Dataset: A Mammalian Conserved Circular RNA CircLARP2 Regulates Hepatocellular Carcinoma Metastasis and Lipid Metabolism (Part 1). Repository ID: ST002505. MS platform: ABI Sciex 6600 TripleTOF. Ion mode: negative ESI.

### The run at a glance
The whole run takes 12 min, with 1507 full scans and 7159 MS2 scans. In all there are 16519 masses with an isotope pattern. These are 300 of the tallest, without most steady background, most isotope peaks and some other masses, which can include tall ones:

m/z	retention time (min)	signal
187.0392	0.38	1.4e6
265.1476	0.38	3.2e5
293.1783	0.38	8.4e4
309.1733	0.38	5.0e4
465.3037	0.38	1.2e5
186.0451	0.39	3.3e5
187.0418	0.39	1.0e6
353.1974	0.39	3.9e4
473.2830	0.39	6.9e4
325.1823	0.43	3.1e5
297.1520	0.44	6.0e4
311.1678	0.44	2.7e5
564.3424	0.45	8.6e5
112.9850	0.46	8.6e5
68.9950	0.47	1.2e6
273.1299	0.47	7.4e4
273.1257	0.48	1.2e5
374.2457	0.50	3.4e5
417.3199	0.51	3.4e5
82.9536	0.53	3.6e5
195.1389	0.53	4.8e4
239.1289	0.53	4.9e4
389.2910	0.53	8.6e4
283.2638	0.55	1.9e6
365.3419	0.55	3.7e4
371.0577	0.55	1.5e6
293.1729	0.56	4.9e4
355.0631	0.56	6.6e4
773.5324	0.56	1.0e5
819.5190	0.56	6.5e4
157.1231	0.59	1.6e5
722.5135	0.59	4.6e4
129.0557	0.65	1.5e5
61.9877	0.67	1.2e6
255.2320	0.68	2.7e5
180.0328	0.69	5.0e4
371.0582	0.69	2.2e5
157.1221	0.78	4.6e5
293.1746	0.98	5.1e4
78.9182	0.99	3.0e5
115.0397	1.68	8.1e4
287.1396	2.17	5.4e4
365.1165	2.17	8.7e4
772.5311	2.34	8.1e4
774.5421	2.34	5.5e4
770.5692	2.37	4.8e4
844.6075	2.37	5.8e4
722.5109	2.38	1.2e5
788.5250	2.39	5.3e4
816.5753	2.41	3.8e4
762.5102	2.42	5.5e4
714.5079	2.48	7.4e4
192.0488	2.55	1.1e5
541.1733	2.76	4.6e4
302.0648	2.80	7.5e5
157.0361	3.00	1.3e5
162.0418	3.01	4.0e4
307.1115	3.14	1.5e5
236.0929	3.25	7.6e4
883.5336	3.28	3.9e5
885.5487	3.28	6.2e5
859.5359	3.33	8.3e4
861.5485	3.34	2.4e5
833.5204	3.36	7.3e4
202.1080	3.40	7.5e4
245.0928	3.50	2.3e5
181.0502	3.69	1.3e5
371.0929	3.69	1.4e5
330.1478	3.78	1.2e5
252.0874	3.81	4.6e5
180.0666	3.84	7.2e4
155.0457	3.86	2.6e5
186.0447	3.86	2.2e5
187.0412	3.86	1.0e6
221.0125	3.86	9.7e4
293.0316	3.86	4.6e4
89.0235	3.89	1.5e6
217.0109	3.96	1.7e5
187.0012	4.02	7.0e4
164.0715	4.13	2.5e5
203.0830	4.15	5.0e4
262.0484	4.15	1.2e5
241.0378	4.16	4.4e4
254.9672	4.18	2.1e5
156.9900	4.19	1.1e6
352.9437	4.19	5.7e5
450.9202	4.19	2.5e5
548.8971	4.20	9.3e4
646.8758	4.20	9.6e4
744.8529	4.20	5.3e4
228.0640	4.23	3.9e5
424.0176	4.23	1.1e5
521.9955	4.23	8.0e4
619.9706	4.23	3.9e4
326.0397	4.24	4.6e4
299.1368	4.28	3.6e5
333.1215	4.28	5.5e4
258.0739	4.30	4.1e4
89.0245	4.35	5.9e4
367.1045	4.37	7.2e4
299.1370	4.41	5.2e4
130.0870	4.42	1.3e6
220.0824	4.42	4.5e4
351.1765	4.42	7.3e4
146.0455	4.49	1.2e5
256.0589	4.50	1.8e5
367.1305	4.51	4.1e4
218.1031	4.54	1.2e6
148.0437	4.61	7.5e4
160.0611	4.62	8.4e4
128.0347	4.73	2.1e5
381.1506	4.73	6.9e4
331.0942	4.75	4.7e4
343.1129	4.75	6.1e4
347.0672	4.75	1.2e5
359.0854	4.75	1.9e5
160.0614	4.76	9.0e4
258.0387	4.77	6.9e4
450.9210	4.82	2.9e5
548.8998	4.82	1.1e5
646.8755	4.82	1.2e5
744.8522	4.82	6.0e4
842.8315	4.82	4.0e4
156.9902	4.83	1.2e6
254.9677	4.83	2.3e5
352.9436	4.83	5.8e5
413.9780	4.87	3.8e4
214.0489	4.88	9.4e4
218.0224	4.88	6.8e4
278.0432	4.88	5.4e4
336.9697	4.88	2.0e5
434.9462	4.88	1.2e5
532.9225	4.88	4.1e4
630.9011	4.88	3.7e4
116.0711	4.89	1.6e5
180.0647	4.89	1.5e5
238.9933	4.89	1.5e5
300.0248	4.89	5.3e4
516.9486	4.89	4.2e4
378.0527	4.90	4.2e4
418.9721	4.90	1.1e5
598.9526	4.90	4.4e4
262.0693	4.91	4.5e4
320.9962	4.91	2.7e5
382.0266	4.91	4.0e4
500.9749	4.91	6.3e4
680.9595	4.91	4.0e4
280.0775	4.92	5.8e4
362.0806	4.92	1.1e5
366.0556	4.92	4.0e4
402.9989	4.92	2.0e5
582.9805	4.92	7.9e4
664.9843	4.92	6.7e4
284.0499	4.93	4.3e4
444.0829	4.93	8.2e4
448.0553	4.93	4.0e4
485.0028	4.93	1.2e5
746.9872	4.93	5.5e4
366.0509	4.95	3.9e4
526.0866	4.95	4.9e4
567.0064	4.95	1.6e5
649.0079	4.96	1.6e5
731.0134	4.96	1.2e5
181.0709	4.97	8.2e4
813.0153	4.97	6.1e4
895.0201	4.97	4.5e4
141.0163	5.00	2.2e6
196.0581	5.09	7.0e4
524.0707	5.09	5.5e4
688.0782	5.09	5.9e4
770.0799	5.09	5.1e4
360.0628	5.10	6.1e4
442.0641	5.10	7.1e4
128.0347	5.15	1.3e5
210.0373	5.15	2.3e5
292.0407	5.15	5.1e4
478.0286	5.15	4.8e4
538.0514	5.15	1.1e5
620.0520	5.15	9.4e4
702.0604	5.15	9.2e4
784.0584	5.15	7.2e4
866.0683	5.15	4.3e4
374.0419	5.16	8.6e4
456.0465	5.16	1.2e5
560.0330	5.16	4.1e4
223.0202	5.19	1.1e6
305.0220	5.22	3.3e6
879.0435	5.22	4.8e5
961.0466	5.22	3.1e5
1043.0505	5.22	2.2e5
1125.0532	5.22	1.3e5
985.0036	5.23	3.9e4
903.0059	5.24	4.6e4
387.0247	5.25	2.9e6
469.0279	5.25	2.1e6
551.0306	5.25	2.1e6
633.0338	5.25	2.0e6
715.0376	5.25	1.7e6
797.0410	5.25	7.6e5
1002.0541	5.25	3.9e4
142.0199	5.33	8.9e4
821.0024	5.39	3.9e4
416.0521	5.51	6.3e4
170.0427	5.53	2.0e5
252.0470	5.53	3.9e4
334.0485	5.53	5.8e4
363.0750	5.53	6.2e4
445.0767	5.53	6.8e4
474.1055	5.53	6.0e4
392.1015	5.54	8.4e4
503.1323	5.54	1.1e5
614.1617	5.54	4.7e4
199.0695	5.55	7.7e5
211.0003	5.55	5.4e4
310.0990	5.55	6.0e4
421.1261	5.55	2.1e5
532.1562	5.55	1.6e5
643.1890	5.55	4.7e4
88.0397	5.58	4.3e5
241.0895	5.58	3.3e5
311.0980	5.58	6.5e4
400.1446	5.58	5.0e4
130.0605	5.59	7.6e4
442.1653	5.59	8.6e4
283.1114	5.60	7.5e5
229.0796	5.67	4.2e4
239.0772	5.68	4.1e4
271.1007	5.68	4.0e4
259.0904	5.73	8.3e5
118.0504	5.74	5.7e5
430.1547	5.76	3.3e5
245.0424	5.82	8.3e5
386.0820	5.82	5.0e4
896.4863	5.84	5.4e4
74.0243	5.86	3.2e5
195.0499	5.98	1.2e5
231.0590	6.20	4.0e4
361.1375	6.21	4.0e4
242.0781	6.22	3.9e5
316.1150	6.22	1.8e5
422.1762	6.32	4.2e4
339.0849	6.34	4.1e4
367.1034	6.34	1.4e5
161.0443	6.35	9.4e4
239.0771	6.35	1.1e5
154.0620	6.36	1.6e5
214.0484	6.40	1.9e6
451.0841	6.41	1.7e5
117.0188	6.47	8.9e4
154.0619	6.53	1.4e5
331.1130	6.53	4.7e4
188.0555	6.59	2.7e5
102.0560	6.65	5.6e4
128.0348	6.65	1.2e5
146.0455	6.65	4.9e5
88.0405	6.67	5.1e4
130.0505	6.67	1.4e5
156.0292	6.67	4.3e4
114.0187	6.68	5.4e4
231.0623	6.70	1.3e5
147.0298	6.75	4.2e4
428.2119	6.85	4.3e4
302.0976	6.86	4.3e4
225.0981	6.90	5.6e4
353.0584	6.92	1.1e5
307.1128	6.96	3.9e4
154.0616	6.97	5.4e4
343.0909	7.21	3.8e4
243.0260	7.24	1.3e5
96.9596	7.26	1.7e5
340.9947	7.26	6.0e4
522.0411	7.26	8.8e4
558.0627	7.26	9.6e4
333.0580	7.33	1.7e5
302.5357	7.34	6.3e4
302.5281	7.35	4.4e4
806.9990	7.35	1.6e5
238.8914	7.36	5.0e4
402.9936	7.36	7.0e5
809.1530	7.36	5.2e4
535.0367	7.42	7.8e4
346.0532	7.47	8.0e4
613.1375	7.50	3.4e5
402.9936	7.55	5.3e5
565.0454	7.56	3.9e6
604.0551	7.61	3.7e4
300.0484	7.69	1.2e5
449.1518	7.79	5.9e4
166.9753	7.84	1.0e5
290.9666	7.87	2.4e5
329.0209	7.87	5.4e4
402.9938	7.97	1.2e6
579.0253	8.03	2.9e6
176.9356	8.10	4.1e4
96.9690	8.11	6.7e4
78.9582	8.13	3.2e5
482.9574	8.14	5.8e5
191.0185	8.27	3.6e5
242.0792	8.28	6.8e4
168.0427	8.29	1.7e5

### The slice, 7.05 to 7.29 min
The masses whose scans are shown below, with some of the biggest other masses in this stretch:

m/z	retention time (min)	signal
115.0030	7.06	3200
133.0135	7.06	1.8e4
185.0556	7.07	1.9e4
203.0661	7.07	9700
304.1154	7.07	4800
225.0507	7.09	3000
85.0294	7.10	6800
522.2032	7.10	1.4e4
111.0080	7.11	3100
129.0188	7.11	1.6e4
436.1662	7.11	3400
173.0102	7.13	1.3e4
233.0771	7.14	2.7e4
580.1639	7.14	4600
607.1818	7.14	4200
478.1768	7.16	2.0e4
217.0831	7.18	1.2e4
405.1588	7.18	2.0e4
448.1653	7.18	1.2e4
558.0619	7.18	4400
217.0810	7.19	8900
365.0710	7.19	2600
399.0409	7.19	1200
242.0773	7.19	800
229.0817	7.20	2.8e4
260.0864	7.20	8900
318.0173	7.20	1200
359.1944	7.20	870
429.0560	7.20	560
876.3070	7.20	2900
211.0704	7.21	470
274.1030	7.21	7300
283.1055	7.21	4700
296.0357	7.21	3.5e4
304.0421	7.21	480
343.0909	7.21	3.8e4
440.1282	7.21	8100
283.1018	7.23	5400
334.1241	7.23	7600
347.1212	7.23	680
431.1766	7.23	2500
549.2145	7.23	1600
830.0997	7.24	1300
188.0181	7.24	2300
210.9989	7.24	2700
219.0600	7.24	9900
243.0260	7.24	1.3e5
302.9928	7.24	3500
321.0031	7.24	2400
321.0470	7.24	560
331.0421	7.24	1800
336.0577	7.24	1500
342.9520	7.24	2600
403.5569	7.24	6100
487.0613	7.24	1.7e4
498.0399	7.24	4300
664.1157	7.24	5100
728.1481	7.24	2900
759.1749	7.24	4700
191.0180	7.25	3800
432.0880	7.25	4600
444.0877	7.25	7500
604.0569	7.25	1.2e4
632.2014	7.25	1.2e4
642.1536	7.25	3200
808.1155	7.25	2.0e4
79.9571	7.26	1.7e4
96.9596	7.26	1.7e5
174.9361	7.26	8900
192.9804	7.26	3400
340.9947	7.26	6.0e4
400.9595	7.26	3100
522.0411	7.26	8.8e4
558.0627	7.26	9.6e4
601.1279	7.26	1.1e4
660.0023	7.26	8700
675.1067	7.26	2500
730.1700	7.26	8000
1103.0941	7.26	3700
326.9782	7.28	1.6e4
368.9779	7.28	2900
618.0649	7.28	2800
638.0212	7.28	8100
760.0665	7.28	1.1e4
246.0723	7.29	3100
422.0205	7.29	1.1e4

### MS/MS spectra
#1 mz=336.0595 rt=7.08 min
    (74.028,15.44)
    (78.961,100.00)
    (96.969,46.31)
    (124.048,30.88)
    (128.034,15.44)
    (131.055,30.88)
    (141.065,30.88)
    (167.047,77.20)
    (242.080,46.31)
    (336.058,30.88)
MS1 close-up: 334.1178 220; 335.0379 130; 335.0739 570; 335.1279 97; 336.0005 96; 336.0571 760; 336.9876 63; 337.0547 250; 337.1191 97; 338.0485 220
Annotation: C10H15N3O8P-; most likely C10H16N3O8P as [M-H]-. No structure assigned. A better scan would help confirm this. (p = 0.76).
Ranked candidates for C10H16N3O8P [M-H]-: 5-methylcytidine 5'-monophosphate, Cc1cn(C2OC(COP(=O)(O)O)C(O)C2O)c(O)nc1=N, p=0.35; N(3)-methylcytidine 5'-monophosphate, Cn1c(=N)ccn(C2OC(COP(=O)(O)O)C(O)C2O)c1=O, p=0.03; something else, p=0.62
Peaks: 336.058 precursor; 128.034 C5H6NO3-; 96.969 H2O4P-

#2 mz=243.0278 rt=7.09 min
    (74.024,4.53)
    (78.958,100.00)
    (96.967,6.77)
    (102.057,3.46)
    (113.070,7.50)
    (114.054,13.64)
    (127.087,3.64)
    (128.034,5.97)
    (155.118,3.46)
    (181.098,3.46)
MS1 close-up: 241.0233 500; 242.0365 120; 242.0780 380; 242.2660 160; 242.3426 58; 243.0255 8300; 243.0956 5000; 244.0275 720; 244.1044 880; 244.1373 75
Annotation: C6H12O8P-; most likely C6H13O8P as [M-H]-. No structure assigned. A better scan would help confirm this. (p = 0.77).
Ranked candidates: beta-fucose 1-phosphate, CC1OC(OP(=O)(O)O)C(O)C(O)C1O as [M-H]-, p=0.09; Sorbitol-6-phosphate, O=P(O)(O)OCC(O)C(O)C(O)C(O)CO as [M-H-H2O]-, p=0.05; COC1C(COP(=O)(O)O)OC(O)C1O as [M-H]-, p=0.04; COC1OC(COP(=O)(O)O)C(O)C1O as [M-H]-, p=0.03; something else, p=0.79
Peaks: 78.958 O3P-

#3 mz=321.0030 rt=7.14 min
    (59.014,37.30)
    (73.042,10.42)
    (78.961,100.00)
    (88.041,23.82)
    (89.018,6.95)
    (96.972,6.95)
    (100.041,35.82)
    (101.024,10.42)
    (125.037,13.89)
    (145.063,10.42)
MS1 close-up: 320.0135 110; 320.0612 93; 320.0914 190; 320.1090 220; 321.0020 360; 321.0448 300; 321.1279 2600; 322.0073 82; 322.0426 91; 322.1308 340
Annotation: Tentative composition C9H11N2O7P2-. The spectrum may be mixed.

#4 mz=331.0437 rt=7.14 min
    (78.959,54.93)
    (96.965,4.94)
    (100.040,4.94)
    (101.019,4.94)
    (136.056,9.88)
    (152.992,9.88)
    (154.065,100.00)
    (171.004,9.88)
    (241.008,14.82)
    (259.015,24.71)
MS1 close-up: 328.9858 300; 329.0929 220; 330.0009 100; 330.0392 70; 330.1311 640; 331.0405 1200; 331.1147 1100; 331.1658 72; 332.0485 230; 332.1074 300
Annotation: Composition C9H16O11P-; not identified further. A better scan would help confirm this. The spectrum may be mixed.

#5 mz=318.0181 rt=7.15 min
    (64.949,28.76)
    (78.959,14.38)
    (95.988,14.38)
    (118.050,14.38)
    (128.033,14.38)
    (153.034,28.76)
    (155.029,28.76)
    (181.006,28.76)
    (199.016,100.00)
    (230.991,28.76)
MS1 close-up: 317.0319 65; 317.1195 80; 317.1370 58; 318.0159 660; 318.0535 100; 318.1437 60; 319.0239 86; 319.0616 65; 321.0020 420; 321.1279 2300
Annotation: [M+Na-2H]- of C8H15N3O5S2; a weak lead is Cystinylglycine, NC(CSSCC(N)C(=O)NCC(=O)O)C(=O)O or something close to it. (p = 0.65). Class: Carboxylic acids and derivatives. Another ion of the same compound would help confirm this.
Peaks: 230.991 C7H7N2O3S2-; 199.016 C5H8N2NaO3S-; 155.029 C6H7N2OS-; 128.033 C3H7NNaO3-; 118.050 C4H8NO3-; 95.988 C2H3NNaS-

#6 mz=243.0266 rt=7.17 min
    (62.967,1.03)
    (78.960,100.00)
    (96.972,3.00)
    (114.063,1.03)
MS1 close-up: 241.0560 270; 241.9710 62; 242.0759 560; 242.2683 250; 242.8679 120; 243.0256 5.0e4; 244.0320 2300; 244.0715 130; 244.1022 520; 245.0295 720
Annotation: C6H12O8P-; most likely C6H13O8P as [M-H]-. No structure assigned. (p = 0.93).
Peaks: 78.960 O3P-

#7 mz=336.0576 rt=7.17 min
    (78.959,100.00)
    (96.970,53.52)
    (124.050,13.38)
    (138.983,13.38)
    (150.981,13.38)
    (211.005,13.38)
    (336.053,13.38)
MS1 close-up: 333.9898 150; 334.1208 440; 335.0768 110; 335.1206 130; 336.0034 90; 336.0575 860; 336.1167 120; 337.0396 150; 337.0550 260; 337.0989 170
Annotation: C10H15N3O8P-; most likely C10H16N3O8P as [M-H]-. No structure assigned. A better scan would help confirm this. (p = 0.72).
Ranked candidates for C10H16N3O8P [M-H]-: 5-methylcytidine 5'-monophosphate, Cc1cn(C2OC(COP(=O)(O)O)C(O)C2O)c(O)nc1=N, p=0.35; N(3)-methylcytidine 5'-monophosphate, Cn1c(=N)ccn(C2OC(COP(=O)(O)O)C(O)C2O)c1=O, p=0.03; something else, p=0.62
Peaks: 150.981 C3H4O5P-; 96.970 H2O4P-; 78.959 O3P-

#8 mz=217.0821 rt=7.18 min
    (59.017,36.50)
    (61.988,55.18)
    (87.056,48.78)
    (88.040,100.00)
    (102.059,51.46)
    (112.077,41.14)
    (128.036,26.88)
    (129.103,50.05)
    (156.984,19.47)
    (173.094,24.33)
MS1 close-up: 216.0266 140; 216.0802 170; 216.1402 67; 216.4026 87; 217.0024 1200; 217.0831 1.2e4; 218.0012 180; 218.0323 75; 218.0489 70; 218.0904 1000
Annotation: Composition C8H13N2O5-; not identified further. (p = 1.00). Class: Carboxylic acids and derivatives.
Peaks: 173.094 C7H13N2O3- (loss of CO2); 129.103 C6H13N2O- (loss of C2O4); 128.036 C5H6NO3- (loss of C3H7NO2); 112.077 C6H10NO-; 88.040 C3H6NO2-; 87.056 C3H7N2O-

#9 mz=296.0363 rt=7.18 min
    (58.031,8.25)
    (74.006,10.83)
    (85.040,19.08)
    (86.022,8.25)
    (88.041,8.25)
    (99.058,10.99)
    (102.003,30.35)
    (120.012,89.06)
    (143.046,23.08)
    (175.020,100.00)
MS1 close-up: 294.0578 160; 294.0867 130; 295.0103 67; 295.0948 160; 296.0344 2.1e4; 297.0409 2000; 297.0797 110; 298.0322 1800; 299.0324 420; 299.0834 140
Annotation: Appears at about the same time as scan 5, and together they fit one molecule, C8H15N3O5S2, as [M+Na-2H]- there and [M-H]- here. Tentative: Cystinylglycine (C8H15N3O5S2, [M-H]-), O=C(NCC(=O)O)C(N)CSSCC(N)C(=O)O, or a close isomer.
Peaks: 143.046 C5H7N2O3-; 120.012 C3H6NO2S-; 102.003 C3H4NOS-; 85.040 C3H5N2O-; 74.006 C2H4NS-

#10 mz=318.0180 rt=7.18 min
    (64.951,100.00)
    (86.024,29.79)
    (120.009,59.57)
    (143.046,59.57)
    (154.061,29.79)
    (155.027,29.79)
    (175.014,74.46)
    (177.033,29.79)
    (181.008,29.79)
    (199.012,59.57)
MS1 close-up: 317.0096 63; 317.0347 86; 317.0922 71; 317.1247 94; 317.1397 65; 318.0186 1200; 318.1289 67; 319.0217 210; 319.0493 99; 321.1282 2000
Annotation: [M+Na-2H]- of C8H15N3O5S2; a weak lead is Cystinylglycine, NC(CSSCC(N)C(=O)NCC(=O)O)C(=O)O or something close to it. (p = 0.67). Class: Carboxylic acids and derivatives. Another ion of the same compound would help confirm this.
Peaks: 181.008 C7H5N2O2S-; 177.033 C5H9N2O3S-; 175.014 C3H8N2NaO3S-; 155.027 C6H7N2OS-; 154.061 C6H8N3O2-; 86.024 C3H4NO2-; 64.951 HS2-

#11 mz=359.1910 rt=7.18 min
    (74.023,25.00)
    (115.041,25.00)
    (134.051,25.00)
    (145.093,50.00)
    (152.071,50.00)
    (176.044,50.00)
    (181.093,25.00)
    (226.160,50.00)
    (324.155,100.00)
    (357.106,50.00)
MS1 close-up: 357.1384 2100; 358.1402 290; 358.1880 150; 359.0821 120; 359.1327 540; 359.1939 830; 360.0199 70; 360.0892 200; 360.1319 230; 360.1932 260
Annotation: Precursor loses H2O + NH3 to 324.155. Small ions: 74.023 C2H4NO2-. The spectrum may be mixed.

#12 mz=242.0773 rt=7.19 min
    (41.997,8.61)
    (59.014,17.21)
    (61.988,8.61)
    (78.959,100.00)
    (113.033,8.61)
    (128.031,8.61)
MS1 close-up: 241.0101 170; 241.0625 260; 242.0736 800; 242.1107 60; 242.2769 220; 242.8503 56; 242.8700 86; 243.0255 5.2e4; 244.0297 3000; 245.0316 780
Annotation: Tentative composition C9H12N3O5-. Some main peaks are unassigned, so the spectrum may be mixed.

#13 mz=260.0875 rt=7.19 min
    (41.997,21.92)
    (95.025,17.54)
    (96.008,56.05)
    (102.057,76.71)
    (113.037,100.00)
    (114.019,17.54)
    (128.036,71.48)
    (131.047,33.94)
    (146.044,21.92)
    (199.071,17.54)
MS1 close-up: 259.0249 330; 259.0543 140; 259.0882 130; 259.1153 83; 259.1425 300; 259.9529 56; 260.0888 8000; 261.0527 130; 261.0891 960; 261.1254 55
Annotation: Composition C9H14N3O6-; not identified further. (p = 1.00). Class: Carboxylic acids and derivatives.
Peaks: 199.071 C8H11N2O4- (loss of CH3NO2); 146.044 C5H8NO4-; 131.047 C4H7N2O3-; 128.036 C5H6NO3-; 114.019 C4H4NO3-; 102.057 C4H8NO2-; 96.008 C4H2NO2-; 95.025 C4H3N2O-; 41.997 CNO-

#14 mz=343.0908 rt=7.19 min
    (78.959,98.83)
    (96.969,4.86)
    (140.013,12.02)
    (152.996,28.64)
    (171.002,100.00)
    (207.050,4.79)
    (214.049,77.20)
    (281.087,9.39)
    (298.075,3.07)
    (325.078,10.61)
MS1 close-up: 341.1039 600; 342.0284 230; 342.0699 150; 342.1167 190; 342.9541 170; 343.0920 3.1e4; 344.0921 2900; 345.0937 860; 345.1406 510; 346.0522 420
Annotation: C10H20N2O9P-; most likely C10H21N2O9P as [M-H]-. No structure assigned. (p = 0.97).
Ranked candidates for C10H21N2O9P [M-H]-: NC(CCC(=O)NCCOP(=O)(O)OCC(O)CO)C(=O)O (in silico), p=0.20; NC(=O)CCC(NCCOP(=O)(O)OCC(O)CO)C(=O)O (in silico), p=0.03; something else, p=0.77
Peaks: 325.078 C10H18N2O8P- (loss of H2O); 214.049 C5H13NO6P-; 152.996 C3H6O5P-; 96.969 H2O4P-; 78.959 O3P-

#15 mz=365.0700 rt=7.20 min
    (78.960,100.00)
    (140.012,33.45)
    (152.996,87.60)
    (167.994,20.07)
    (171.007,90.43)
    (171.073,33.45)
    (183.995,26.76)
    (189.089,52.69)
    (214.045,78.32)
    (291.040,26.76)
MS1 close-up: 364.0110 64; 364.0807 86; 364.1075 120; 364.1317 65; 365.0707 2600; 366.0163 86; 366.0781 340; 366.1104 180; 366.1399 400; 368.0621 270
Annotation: Comes out with scan 14, and the two masses fit one molecule, C10H21N2O9P, as [M-H]- there and [M+Na-2H]- here. The ion is then C10H19N2NaO9P-.
Peaks: 291.040 C9H12N2O7P-; 171.073 C5H12N2NaO3-; 78.960 O3P-

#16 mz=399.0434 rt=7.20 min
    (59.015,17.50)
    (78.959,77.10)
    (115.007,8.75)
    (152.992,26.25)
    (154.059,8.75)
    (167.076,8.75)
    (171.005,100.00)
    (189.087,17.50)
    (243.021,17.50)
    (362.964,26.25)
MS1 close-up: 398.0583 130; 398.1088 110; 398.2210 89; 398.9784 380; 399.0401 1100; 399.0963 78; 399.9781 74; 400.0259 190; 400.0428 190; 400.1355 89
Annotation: Formula candidates: C11H16N2O12P-, score 0.24. Small ions: 59.015 C2H3O2-.

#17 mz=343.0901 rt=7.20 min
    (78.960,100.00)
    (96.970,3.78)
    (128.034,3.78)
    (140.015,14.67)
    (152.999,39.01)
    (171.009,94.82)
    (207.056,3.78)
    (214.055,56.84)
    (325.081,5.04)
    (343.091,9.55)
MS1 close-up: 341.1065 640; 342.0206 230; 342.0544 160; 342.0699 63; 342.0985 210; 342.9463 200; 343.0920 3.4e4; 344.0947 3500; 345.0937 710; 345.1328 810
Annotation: C10H20N2O9P-; most likely C10H21N2O9P as [M-H]-. No structure assigned. (p = 0.92).
Ranked candidates for C10H21N2O9P [M-H]-: NC(CCC(=O)NCCOP(=O)(O)OCC(O)CO)C(=O)O (in silico), p=0.20; NC(=O)CCC(NCCOP(=O)(O)OCC(O)CO)C(=O)O (in silico), p=0.03; something else, p=0.77
Peaks: 343.091 precursor; 325.081 C10H18N2O8P- (loss of H2O); 78.960 O3P-

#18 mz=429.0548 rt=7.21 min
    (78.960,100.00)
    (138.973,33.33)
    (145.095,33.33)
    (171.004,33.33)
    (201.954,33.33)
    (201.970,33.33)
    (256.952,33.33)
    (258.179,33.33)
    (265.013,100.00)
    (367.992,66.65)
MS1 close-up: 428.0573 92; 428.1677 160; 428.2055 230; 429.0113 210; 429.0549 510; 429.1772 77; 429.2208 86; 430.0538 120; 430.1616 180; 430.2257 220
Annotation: C11H19N4O10P2-; most likely C11H20N4O10P2 as [M-H]-. No structure assigned. A better scan would help confirm this. (p = 0.71) The spectrum may be mixed.
Ranked candidates for C11H20N4O10P2 [M-H]-: NCCOP(=O)(O)OP(=O)(O)OCC1OC(n2ccc(N)nc2=O)CC1O, p=0.26; NCCOP(=O)(O)OP(=O)(O)OCC1CC(O)C(n2ccc(N)nc2=O)O1 (in silico), p=0.06; something else, p=0.68
Peaks: 367.992 C10H12NO10P2- (loss of CH7N3); 171.004 C5H3N2O5-; 78.960 O3P-

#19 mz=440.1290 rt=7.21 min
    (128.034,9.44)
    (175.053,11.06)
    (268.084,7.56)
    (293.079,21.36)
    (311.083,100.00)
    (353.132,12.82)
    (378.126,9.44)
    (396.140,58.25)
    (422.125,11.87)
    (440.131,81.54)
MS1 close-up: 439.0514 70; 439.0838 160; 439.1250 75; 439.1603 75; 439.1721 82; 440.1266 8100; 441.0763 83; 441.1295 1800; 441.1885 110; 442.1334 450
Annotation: Composition C19H18N7O6-; not identified further. (p = 1.00).
Peaks: 440.131 precursor; 396.140 C18H18N7O4- (loss of CO2); 128.034 C5H6NO3-

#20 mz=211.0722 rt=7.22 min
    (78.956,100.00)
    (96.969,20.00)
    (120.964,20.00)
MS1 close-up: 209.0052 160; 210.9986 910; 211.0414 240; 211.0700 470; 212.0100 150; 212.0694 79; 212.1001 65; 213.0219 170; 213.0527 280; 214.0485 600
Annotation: Composition C9H11N2O4-; not identified further. Another ion of the same compound would help confirm this. Some main peaks are unassigned, so the spectrum may be mixed. The spectrum may be mixed.

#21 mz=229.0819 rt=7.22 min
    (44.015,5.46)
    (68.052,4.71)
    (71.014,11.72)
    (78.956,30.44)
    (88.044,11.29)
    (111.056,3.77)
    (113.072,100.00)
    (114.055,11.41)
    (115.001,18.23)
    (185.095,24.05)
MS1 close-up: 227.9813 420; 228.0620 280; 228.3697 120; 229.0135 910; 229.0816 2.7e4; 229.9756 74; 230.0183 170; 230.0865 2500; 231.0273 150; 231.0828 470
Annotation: [M-H]- of C9H14N2O5; a weak lead is H-Pro-Asp-OH, O=C(O)CC(NC(=O)C1CCCN1)C(=O)O or something close to it. A better scan would help confirm this. (p = 0.51).
Peaks: 114.055 C5H8NO2-; 113.072 C5H9N2O-; 71.014 C3H3O2-; 44.015 CH2NO-

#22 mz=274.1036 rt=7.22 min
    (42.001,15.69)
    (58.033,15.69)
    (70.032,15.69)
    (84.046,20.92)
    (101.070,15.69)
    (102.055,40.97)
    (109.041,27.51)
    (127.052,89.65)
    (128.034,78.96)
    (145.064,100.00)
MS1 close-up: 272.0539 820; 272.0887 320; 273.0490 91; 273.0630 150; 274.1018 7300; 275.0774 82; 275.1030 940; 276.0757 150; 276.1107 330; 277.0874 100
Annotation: Composition C10H16N3O6-; not identified further. (p = 0.98).
Peaks: 128.034 C5H6NO3-; 127.052 C5H7N2O2-; 109.041 C5H5N2O-; 102.055 C4H8NO2-; 84.046 C4H6NO-

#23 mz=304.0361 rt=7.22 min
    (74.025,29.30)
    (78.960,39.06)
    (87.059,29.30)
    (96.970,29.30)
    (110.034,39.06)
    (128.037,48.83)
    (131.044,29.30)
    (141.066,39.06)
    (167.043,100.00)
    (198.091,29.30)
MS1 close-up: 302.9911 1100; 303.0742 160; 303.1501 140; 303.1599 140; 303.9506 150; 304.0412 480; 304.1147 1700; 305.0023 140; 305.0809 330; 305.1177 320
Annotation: Small ions: 74.025 C2H4NO2-.

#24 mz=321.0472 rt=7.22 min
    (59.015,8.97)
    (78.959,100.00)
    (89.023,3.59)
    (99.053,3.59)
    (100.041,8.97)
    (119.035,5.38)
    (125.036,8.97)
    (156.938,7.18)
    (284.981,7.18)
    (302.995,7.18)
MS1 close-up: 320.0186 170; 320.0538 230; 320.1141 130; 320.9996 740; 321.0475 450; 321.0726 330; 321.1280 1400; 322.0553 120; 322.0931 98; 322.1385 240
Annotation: C10H14N2O8P-; most likely C10H15N2O8P as [M-H]-. No structure assigned. (p = 0.94).
Ranked candidates for C10H15N2O8P [M-H]-: Thymidine 5'-monophosphate, Cc1cn(C2CC(O)C(COP(=O)(O)O)O2)c(=O)nc1O, p=0.20; something else, p=0.80
Peaks: 119.035 C4H7O4-; 100.041 C4H6NO2-; 78.959 O3P-; 59.015 C2H3O2-

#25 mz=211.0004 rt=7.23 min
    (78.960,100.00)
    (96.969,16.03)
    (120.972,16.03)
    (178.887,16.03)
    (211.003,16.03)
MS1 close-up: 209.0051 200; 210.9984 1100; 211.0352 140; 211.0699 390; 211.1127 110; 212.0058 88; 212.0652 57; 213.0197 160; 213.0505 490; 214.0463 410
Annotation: C5H8O7P-; most likely C5H9O7P as [M-H]-. No structure assigned. (p = 0.98).
Ranked candidates for C5H9O7P [M-H]-: O=P1(O)OC2OCC(O)C(O)C2O1, p=0.23; O=P1(O)OC2OC(CO)C(O)C2O1, p=0.16; something else, p=0.61
Peaks: 96.969 H2O4P-; 78.960 O3P-

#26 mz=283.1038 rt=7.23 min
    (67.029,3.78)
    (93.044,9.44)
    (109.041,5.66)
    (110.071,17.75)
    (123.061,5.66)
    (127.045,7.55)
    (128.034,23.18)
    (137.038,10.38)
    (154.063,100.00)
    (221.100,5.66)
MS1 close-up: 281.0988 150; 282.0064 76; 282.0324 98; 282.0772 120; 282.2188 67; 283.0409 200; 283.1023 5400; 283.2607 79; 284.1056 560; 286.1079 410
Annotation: Composition C11H15N4O5-; not identified further. (p = 1.00). Class: Carboxylic acids and derivatives.
Peaks: 128.034 C5H6NO3-; 110.071 C5H8N3-; 109.041 C5H5N2O-

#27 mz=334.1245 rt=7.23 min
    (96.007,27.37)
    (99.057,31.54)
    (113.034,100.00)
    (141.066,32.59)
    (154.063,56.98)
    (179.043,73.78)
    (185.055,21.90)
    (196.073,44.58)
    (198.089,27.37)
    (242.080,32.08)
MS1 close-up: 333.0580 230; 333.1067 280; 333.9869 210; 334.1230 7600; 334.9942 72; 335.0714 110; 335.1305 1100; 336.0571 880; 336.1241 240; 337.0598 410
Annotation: Tentative composition C12H20N3O8-. Another ion of the same compound would help confirm this. (p = 0.60).
Peaks: 196.073 C8H10N3O3-; 185.055 C7H9N2O4-; 141.066 C6H9N2O2-; 113.034 C4H5N2O2-; 99.057 C4H7N2O-

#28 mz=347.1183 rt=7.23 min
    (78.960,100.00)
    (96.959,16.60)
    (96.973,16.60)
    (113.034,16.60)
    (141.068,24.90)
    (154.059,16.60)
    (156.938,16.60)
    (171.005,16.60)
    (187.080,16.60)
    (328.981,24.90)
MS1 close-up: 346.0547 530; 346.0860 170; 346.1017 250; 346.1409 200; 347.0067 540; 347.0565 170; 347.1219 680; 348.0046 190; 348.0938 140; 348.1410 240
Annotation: Small ions: 113.034 C4H5N2O2-.

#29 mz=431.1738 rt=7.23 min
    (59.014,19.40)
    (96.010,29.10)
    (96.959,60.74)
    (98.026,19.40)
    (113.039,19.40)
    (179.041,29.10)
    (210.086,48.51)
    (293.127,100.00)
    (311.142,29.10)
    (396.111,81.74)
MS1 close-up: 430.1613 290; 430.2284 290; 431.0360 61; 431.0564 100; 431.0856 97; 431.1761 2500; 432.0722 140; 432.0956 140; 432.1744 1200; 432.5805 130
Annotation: Formula candidates: C21H27N4O4S-, score 0.08. Small ions: 96.010 C4H2NO2-, 59.014 C2H3O2-.

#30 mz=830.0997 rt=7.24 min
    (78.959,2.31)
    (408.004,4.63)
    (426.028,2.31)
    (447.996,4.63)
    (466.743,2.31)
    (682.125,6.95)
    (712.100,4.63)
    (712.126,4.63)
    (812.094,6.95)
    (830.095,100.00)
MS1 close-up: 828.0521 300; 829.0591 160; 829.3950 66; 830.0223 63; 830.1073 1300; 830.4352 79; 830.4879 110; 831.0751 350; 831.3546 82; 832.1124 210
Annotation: Composition C23H36N7NaO17P3S-; not identified further. Another ion of the same compound would help confirm this.

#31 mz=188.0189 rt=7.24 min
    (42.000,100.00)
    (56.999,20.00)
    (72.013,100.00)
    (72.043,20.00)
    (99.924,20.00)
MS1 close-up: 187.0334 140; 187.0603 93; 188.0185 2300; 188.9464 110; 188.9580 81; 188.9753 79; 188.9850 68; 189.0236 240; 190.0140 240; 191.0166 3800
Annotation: Tentative composition C6H6NO6-. A better scan would help confirm this. Some main peaks are unassigned, so the spectrum may be mixed.

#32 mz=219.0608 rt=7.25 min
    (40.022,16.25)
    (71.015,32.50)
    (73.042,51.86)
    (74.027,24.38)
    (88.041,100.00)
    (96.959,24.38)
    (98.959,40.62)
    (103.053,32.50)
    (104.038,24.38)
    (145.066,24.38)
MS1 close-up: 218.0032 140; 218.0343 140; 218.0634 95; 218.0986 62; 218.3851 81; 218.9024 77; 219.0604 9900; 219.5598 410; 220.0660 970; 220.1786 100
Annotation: Small ions: 88.041 C3H6NO2-.

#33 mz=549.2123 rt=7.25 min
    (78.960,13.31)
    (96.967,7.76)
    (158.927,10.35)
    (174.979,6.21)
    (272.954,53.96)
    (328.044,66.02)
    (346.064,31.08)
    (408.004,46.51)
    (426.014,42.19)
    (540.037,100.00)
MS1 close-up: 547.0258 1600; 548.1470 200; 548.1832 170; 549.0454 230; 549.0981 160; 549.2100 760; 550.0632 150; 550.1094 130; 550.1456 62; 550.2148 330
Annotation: Tentative composition C20H33N6O12-. Another ion of the same compound would help confirm this. Some main peaks are unassigned, so the spectrum may be mixed.

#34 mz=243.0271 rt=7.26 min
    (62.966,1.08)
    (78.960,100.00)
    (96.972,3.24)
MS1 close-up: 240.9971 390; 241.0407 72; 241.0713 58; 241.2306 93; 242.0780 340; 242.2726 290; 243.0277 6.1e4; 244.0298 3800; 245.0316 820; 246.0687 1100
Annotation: C6H12O8P-; most likely C6H13O8P as [M-H]-. No structure assigned. (p = 0.84).
Ranked candidates: beta-fucose 1-phosphate, CC1OC(OP(=O)(O)O)C(O)C(O)C1O as [M-H]-, p=0.09; Sorbitol-6-phosphate, O=P(O)(O)OCC(O)C(O)C(O)C(O)CO as [M-H-H2O]-, p=0.06; COC1C(COP(=O)(O)O)OC(O)C1O as [M-H]-, p=0.04; COC1OC(COP(=O)(O)O)C(O)C1O as [M-H]-, p=0.04; something else, p=0.77
Peaks: 78.960 O3P-

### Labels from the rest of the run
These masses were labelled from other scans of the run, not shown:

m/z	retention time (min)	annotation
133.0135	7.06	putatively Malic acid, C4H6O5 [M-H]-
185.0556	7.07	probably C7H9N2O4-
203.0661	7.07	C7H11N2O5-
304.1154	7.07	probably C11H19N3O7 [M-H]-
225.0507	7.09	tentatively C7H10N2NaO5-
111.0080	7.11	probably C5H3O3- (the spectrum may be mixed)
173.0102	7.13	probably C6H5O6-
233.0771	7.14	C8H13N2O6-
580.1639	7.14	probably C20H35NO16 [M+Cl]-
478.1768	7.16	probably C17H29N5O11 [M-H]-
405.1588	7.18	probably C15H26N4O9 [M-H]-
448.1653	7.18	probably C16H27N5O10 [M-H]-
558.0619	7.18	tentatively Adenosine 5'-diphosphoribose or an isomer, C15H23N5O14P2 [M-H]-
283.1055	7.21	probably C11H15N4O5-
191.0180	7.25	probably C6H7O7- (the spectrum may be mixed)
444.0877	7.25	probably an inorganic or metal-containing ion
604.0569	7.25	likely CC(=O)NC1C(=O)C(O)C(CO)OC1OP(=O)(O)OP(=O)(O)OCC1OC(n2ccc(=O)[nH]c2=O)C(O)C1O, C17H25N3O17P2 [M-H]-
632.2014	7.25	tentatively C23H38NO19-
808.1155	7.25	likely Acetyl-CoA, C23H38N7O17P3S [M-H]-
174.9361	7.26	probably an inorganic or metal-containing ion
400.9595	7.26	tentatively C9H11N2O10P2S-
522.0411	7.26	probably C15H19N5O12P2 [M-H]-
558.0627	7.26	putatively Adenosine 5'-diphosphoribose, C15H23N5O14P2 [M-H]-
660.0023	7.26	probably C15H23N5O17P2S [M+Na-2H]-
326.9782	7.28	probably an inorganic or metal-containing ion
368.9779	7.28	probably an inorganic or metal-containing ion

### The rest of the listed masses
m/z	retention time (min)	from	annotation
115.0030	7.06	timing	probably [M-H-H2O]- of the molecule that gives 133.0135 (putatively Malic acid)
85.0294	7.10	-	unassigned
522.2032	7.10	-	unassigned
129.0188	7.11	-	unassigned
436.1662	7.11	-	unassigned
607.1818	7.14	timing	probably [M+NO3]- of the molecule that gives 580.1639 (C20H35NO16)
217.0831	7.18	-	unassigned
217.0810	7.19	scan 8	C8H13N2O5-
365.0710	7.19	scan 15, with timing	probably [M+Na-2H]- of the molecule that gives 343.0909 (C10H21N2O9P)
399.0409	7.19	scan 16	unassigned
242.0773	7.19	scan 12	tentatively C9H12N3O5- (the spectrum may be mixed)
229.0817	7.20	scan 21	tentatively H-Pro-Asp-OH or an isomer, C9H14N2O5 [M-H]-
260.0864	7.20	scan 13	C9H14N3O6-
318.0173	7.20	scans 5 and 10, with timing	probably [M+Na-2H]- of the molecule that gives 296.0357 (tentatively Cystinylglycine or an isomer)
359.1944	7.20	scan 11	unassigned
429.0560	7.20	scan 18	probably C11H20N4O10P2 [M-H]- (the spectrum may be mixed)
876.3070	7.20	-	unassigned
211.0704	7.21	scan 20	probably C9H11N2O4- (the spectrum may be mixed)
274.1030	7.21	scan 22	C10H16N3O6-
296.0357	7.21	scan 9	tentatively Cystinylglycine or an isomer, C8H15N3O5S2 [M-H]-
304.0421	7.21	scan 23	unassigned
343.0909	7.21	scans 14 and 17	probably C10H21N2O9P [M-H]-
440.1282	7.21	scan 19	C19H18N7O6-
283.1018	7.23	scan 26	C11H15N4O5-
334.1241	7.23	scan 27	tentatively C12H20N3O8-
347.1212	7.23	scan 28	unassigned
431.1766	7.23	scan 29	unassigned
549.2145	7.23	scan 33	tentatively C20H33N6O12- (the spectrum may be mixed)
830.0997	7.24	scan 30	probably C23H36N7NaO17P3S-
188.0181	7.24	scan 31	tentatively C6H6NO6- (the spectrum may be mixed)
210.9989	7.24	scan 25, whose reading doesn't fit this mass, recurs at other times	unassigned (perhaps background, or a peak's tail)
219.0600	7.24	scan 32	unassigned
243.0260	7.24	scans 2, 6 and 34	probably C6H13O8P [M-H]-
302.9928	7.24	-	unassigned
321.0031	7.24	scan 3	tentatively C9H11N2O7P2- (the spectrum may be mixed)
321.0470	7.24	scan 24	probably C10H15N2O8P [M-H]-
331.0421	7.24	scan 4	probably C9H16O11P- (the spectrum may be mixed)
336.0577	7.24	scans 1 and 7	probably C10H16N3O8P [M-H]-
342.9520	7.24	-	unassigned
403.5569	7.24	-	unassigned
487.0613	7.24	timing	probably [2M-H]- of the molecule that gives 243.0260 (C6H13O8P)
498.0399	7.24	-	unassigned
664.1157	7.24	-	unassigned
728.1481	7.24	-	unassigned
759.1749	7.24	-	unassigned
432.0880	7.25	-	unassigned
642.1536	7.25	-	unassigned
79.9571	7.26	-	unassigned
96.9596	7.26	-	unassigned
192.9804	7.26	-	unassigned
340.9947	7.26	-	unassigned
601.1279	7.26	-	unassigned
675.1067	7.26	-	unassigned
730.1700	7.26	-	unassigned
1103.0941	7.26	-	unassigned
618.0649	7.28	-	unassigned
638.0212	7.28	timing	probably [M-H]- of the molecule that gives 660.0023 (C15H23N5O17P2S)
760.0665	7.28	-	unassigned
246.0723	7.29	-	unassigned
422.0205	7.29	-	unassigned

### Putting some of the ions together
- At 7.06 min, 2 masses probably come from one molecule, putatively Malic acid (C4H6O5): 133.0135 [M-H]- and 115.0030 [M-H-H2O]-.
- At 7.14 min, 2 masses probably come from one molecule, C20H35NO16: 580.1639 [M+Cl]- and 607.1818 [M+NO3]-.
- At 7.21 min, 2 masses probably come from one molecule, tentatively Cystinylglycine or an isomer (C8H15N3O5S2): 296.0357 [M-H]- and 318.0173 [M+Na-2H]-.
- At 7.21 min, 2 masses probably come from one molecule, C10H21N2O9P: 343.0909 [M-H]- and 365.0710 [M+Na-2H]-.
- At 7.24 min, 2 masses probably come from one molecule, C6H13O8P: 243.0260 [M-H]- and 487.0613 [2M-H]-.
- At 7.26 min, 2 masses probably come from one molecule, C15H23N5O17P2S: 660.0023 [M+Na-2H]- and 638.0212 [M-H]-.